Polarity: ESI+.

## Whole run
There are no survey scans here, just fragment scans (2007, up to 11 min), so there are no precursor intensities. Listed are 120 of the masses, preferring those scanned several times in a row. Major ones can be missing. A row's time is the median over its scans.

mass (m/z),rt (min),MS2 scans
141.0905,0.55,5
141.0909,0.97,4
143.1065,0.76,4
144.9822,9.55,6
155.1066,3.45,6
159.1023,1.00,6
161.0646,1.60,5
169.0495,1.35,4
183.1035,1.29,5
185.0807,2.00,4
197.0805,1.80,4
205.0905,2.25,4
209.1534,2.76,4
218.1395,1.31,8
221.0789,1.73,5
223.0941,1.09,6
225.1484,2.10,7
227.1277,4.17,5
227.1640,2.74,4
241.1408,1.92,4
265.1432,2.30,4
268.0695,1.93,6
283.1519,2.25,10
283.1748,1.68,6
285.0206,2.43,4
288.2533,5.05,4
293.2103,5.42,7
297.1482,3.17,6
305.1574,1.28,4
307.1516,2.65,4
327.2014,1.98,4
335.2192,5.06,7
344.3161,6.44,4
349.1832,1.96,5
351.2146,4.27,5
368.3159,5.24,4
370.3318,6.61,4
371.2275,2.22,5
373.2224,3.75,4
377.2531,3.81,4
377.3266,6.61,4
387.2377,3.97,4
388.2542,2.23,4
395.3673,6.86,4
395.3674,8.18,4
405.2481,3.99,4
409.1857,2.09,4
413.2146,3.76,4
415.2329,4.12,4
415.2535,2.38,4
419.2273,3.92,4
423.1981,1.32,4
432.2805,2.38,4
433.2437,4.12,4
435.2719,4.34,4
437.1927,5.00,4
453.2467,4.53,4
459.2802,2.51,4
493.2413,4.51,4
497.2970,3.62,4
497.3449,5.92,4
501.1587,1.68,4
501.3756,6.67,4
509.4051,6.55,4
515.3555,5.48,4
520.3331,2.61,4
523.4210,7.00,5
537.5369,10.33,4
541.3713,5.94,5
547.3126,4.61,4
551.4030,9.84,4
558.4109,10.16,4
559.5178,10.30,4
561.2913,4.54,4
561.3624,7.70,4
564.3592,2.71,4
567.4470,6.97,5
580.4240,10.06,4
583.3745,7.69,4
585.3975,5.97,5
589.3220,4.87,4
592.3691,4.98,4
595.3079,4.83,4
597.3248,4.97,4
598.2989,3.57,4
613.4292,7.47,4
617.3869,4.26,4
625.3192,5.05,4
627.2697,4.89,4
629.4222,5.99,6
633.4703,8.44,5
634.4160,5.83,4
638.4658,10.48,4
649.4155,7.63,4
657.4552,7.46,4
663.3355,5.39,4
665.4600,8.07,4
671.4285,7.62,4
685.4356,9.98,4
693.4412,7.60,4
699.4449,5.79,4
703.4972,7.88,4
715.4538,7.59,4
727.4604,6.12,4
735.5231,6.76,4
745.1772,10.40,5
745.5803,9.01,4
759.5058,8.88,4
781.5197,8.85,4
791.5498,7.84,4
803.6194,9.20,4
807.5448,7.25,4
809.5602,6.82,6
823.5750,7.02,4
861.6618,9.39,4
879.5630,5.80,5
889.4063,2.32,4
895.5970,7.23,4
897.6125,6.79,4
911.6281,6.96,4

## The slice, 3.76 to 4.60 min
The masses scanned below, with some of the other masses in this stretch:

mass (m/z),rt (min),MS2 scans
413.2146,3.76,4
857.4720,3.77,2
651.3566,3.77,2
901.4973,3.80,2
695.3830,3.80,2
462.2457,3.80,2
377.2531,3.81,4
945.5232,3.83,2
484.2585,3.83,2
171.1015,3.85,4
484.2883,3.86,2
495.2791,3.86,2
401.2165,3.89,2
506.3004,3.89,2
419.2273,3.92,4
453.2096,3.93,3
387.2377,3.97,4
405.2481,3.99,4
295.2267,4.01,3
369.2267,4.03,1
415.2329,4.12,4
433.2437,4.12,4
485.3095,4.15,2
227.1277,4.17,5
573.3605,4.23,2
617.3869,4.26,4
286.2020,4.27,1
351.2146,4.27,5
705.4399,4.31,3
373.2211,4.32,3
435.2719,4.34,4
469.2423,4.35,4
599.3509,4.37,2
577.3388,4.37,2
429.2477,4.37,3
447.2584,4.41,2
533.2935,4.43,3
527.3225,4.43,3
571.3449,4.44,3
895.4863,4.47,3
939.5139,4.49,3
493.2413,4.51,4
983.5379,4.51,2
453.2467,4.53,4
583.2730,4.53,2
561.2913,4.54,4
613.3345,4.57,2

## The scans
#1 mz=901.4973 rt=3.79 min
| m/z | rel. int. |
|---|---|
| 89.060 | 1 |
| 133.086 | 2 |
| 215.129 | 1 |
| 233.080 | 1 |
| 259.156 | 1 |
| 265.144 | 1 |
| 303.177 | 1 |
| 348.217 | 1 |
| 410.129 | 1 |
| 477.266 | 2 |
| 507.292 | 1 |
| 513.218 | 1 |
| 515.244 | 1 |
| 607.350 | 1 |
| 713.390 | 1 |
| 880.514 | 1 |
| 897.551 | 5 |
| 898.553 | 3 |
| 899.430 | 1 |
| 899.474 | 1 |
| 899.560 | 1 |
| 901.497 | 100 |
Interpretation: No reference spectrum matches. No confident formula. Small ions: 133.086 C6H13O3+, 89.060 C4H9O2+.

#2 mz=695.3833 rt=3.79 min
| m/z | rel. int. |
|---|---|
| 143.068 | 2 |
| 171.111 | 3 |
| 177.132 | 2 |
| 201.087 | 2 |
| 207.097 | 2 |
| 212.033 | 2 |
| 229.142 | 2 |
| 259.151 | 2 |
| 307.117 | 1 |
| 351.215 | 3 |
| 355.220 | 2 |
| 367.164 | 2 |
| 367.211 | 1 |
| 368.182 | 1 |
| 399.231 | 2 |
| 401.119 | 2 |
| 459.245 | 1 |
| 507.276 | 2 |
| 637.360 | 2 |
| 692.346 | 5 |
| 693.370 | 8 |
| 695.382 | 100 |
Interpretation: Best ion formula, uncertain: C31H60NaO15+. This ion alone may not settle the call.

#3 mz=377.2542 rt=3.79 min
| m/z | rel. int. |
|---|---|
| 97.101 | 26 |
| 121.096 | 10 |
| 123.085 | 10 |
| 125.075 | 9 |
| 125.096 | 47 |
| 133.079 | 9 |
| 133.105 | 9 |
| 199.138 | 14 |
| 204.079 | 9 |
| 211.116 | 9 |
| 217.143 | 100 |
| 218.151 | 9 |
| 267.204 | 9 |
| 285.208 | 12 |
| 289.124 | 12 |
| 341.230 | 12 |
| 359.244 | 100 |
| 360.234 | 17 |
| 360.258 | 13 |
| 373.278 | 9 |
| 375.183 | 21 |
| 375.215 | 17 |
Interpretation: Best ion formula, uncertain: C19H37O7+. Confidence 0.57.
Peaks:
97.101 C7H13+
125.096 C8H13O+
217.143 C11H21O4+
359.244 C19H35O6+

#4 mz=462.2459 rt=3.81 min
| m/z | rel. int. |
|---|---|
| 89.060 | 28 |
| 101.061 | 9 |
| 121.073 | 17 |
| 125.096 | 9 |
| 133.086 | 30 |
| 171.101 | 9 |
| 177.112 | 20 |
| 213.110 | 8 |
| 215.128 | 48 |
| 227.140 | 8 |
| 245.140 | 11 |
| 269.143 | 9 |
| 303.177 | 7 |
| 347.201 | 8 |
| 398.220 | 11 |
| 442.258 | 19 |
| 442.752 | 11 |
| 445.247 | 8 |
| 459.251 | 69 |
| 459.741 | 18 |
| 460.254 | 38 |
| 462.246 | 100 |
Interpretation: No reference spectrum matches. No confident formula. Small ions: 133.086 C6H13O3+, 125.096 C8H13O+.

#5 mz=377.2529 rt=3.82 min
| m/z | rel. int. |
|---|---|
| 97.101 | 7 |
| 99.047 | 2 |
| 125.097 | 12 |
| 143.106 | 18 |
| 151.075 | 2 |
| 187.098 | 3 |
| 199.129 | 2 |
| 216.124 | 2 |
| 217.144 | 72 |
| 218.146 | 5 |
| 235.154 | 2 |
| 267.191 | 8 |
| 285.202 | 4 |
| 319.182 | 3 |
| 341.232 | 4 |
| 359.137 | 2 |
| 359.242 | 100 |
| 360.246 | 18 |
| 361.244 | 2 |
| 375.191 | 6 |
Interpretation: Best ion formula, uncertain: C19H37O7+.
Peaks:
97.101 C7H13+
125.097 C8H13O+
143.106 C8H15O2+
217.144 C11H21O4+
359.242 C19H35O6+

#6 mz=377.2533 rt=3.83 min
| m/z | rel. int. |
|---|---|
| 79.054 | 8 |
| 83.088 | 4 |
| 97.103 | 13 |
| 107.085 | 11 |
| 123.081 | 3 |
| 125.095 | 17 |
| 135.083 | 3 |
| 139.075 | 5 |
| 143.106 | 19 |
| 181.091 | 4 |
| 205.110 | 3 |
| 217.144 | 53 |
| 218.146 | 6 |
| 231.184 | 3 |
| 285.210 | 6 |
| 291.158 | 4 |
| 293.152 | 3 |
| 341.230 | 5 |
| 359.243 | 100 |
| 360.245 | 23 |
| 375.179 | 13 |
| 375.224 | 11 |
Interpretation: Best ion formula, uncertain: C19H37O7+. This scan alone may not settle the call. Confidence 0.88.
Possible structures for C19H36O7 [M+H]+ (probability):
CC(C)(CCCCOCCCCC(C)(C)C(=O)OCC(O)CO)C(=O)O (in silico) 9%
CCCC(CCC)(OCC(CO)OC(CCC)(CCC)C(=O)O)C(=O)O 4%
CCCC(CCC)(OCC(O)COC(CCC)(CCC)C(=O)O)C(=O)O 4%
other 83%
Peaks:
79.054 C6H7+
107.085 C8H11+
139.075 C8H11O2+
143.106 C8H15O2+
217.144 C11H21O4+
341.230 C19H33O5+
359.243 C19H35O6+

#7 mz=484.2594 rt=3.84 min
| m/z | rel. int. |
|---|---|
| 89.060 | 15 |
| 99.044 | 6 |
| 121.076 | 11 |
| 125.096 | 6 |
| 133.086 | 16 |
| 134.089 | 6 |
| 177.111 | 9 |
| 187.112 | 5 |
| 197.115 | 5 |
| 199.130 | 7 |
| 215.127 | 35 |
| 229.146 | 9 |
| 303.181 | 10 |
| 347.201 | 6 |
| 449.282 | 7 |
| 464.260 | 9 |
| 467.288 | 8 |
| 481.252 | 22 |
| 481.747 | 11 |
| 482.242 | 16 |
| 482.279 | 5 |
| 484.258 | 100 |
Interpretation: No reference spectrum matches. No confident formula. Small ions: 133.086 C6H13O3+, 125.096 C8H13O+, 121.076 C7H9N2+, 99.044 C5H7O2+, 89.060 C4H9O2+.

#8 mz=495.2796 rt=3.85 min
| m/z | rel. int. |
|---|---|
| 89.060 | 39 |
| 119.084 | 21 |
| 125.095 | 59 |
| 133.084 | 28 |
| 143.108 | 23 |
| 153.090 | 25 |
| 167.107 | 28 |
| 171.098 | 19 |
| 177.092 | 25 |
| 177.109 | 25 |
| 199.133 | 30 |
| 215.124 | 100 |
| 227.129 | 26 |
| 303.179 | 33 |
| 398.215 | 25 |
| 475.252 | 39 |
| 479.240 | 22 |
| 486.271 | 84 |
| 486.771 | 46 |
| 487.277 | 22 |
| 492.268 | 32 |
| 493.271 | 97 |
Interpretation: Best ion formula, uncertain: C23H43O11+. This scan alone may not settle the call. Much of the strong signal is not assigned to this ion.

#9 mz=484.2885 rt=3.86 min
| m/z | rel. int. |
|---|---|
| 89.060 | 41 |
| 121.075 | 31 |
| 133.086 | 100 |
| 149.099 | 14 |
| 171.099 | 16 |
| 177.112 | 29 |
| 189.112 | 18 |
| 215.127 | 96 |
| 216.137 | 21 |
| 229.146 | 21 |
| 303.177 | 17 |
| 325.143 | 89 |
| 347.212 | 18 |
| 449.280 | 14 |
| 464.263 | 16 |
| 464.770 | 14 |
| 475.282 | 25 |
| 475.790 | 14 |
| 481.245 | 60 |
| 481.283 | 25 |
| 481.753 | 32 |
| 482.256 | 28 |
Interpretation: Best ion formula, uncertain: C25H42NO8+. This scan alone may not settle the call.

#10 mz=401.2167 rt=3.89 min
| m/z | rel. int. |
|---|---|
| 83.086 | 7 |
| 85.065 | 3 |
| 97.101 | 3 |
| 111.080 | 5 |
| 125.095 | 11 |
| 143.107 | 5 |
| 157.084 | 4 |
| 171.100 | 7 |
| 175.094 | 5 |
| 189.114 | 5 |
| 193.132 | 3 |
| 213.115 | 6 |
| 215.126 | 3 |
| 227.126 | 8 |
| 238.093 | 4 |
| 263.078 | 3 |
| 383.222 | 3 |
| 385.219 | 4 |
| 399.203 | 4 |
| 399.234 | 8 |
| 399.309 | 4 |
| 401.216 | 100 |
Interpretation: Best ion formula, uncertain: C20H33O8+. This scan alone may not settle the call.

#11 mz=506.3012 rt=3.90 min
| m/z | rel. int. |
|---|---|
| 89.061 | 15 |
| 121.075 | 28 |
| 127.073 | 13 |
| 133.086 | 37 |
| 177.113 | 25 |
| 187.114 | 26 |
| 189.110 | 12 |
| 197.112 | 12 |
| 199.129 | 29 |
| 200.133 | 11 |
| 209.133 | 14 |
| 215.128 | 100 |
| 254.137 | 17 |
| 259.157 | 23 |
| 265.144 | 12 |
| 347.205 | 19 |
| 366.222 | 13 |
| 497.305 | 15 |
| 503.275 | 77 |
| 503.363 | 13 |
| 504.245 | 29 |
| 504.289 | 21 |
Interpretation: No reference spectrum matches. No confident formula. Small ions: 133.086 C6H13O3+, 121.075 C7H9N2+.

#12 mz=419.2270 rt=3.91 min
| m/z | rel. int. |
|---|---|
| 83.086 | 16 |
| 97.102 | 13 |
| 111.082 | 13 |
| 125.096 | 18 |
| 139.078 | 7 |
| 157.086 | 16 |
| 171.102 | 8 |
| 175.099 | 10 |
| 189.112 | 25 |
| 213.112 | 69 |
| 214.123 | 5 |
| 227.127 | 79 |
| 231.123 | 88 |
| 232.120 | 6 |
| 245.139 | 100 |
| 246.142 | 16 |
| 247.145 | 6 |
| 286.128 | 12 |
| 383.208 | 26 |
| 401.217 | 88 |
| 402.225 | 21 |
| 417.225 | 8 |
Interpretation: Best ion formula, uncertain: C20H35O9+.
Peaks:
83.086 C6H11+
125.096 C8H13O+
157.086 C8H13O3+
171.102 C9H15O3+
189.112 C9H17O4+
213.112 C11H17O4+
227.127 C12H19O4+
231.123 C11H19O5+
245.139 C12H21O5+
401.217 C20H33O8+
402.225 C20H34O8+•

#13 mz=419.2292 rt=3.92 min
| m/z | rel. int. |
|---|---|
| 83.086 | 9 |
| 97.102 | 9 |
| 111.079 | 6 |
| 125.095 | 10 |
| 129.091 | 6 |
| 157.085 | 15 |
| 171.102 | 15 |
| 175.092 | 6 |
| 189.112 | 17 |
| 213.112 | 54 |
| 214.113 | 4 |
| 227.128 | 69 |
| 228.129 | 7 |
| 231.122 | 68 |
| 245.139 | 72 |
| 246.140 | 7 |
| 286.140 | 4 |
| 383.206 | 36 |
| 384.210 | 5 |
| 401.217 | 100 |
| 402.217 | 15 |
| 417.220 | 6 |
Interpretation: Best ion formula, uncertain: C20H35O9+.
Peaks:
83.086 C6H11+
97.102 C7H13+
129.091 C7H13O2+
157.085 C8H13O3+
171.102 C9H15O3+
189.112 C9H17O4+
213.112 C11H17O4+
227.128 C12H19O4+
231.122 C11H19O5+
245.139 C12H21O5+
383.206 C20H31O7+
401.217 C20H33O8+

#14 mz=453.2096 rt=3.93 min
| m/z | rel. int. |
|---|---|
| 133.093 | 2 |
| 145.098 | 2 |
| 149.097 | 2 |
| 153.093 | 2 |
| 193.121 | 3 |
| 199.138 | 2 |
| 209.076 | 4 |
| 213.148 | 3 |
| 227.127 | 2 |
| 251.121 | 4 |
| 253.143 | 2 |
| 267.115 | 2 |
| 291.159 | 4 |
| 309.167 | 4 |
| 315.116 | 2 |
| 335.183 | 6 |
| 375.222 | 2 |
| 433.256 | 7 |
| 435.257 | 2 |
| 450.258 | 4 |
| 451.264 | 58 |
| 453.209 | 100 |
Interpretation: Best ion formula, uncertain: C21H34NaO9+. This ion alone may not settle the call.

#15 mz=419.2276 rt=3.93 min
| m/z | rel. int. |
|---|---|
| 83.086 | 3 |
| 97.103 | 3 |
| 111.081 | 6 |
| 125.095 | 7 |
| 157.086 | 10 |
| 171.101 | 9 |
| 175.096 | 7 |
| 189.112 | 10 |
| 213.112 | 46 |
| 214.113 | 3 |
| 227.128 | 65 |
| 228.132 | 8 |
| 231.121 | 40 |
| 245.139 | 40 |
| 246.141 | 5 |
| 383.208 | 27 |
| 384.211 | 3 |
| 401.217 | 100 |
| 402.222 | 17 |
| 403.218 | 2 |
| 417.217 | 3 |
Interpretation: Best ion formula, uncertain: C20H35O9+.
Peaks:
111.081 C7H11O+
157.086 C8H13O3+
171.101 C9H15O3+
175.096 C8H15O4+
189.112 C9H17O4+
213.112 C11H17O4+
227.128 C12H19O4+
231.121 C11H19O5+
245.139 C12H21O5+
383.208 C20H31O7+
401.217 C20H33O8+

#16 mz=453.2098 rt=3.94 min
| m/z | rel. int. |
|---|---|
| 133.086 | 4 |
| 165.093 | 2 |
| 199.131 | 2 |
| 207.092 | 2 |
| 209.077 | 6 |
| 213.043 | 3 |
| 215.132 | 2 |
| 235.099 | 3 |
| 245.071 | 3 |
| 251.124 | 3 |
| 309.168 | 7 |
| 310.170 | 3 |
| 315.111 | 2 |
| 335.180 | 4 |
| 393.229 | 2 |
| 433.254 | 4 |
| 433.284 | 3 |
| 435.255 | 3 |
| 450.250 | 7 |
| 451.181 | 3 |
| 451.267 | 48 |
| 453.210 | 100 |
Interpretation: Best ion formula, uncertain: C21H34NaO9+. This ion alone may not settle the call.

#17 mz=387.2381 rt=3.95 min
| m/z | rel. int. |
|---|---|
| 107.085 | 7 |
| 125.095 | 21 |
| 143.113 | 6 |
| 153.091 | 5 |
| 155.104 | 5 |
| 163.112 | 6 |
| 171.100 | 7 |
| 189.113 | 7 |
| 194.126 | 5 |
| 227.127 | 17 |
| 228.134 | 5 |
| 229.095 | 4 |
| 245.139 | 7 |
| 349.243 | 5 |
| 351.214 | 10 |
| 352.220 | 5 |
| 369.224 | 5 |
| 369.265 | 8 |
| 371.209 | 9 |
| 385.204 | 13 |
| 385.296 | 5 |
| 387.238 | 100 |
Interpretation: Best ion formula, uncertain: C20H35O7+. This scan alone may not settle the call.

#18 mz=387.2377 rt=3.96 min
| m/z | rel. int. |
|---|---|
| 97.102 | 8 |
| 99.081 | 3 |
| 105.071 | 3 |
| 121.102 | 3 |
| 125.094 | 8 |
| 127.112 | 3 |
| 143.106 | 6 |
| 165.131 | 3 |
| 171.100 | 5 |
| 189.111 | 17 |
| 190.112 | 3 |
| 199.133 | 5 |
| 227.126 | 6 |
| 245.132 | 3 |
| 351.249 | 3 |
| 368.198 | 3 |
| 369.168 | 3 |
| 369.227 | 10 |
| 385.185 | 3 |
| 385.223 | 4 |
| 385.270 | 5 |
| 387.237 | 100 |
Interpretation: Best ion formula, uncertain: C20H35O7+.

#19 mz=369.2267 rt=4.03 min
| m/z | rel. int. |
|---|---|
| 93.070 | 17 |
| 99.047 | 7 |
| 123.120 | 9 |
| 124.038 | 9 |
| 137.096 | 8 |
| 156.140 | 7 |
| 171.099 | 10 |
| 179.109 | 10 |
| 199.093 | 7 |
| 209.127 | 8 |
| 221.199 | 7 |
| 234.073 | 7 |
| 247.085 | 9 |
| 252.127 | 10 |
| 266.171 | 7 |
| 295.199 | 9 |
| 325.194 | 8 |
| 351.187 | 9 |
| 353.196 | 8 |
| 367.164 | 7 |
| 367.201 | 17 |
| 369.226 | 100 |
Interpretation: Best ion formula, uncertain: C20H33O6+. This ion alone may not settle the call.

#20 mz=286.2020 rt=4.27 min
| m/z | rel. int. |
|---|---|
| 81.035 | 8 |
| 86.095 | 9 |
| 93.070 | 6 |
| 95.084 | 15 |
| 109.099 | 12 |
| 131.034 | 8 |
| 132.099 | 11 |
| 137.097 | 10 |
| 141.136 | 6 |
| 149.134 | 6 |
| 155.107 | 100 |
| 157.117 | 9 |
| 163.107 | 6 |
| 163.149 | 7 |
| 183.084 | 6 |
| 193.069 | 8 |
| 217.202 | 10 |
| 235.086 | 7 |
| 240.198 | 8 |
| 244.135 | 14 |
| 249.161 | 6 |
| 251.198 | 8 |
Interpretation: Best ion formula, uncertain: C15H28NO4+. Confidence 0.80.
Peaks:
93.070 C7H9+
131.034 C5H7O4+
137.097 C9H13O+
155.107 C9H15O2+

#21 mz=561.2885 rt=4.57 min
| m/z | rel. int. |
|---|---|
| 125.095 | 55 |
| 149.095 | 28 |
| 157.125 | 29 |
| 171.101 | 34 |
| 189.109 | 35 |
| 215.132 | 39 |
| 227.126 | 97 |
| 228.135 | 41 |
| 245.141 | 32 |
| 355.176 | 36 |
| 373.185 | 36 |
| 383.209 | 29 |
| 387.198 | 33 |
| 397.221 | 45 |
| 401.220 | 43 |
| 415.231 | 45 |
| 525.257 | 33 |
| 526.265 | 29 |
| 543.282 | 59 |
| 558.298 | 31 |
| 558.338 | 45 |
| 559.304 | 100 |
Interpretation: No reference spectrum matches. No confident formula. Neutral losses: C6H10O4 to 415.231.

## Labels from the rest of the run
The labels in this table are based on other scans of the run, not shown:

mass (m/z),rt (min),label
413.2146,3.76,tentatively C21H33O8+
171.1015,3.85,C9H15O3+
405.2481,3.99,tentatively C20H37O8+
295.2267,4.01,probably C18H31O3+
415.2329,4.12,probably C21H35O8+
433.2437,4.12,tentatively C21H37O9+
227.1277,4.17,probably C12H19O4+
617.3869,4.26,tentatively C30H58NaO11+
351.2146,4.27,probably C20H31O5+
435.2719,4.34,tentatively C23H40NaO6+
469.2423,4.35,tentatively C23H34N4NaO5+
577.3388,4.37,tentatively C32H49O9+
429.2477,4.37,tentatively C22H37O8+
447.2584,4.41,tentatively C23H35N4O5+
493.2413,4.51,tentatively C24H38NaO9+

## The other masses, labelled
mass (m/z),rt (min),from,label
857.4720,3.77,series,"probably an ethoxylated polymer, one of a series 44.026 Da apart in neutral mass"
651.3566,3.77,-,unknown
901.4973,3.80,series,"probably an ethoxylated polymer, one of a series 44.026 Da apart in neutral mass"
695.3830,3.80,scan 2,tentatively C31H60NaO15+
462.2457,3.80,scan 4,unknown
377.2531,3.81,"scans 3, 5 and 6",tentatively C19H37O7+
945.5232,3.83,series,"probably an ethoxylated polymer, one of a series 44.026 Da apart in neutral mass"
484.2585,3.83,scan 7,unknown
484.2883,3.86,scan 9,tentatively C25H42NO8+
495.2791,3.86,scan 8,tentatively C23H43O11+ (the spectrum may be mixed)
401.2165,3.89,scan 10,tentatively C20H33O8+
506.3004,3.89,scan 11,unknown
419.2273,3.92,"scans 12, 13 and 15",tentatively C20H35O9+
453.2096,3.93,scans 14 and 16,tentatively C21H34NaO9+
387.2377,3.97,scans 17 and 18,tentatively C20H35O7+
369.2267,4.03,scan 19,tentatively C20H33O6+
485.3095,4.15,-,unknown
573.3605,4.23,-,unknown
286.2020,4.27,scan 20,tentatively C15H28NO4+
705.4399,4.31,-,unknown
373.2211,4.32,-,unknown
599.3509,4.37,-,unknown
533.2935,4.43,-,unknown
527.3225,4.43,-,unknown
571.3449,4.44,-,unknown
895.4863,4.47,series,"probably an ethoxylated polymer, one of a series 44.026 Da apart in neutral mass"
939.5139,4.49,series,"probably an ethoxylated polymer, one of a series 44.026 Da apart in neutral mass"
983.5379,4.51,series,"probably an ethoxylated polymer, one of a series 44.026 Da apart in neutral mass"
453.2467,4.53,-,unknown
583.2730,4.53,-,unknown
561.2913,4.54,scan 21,unknown
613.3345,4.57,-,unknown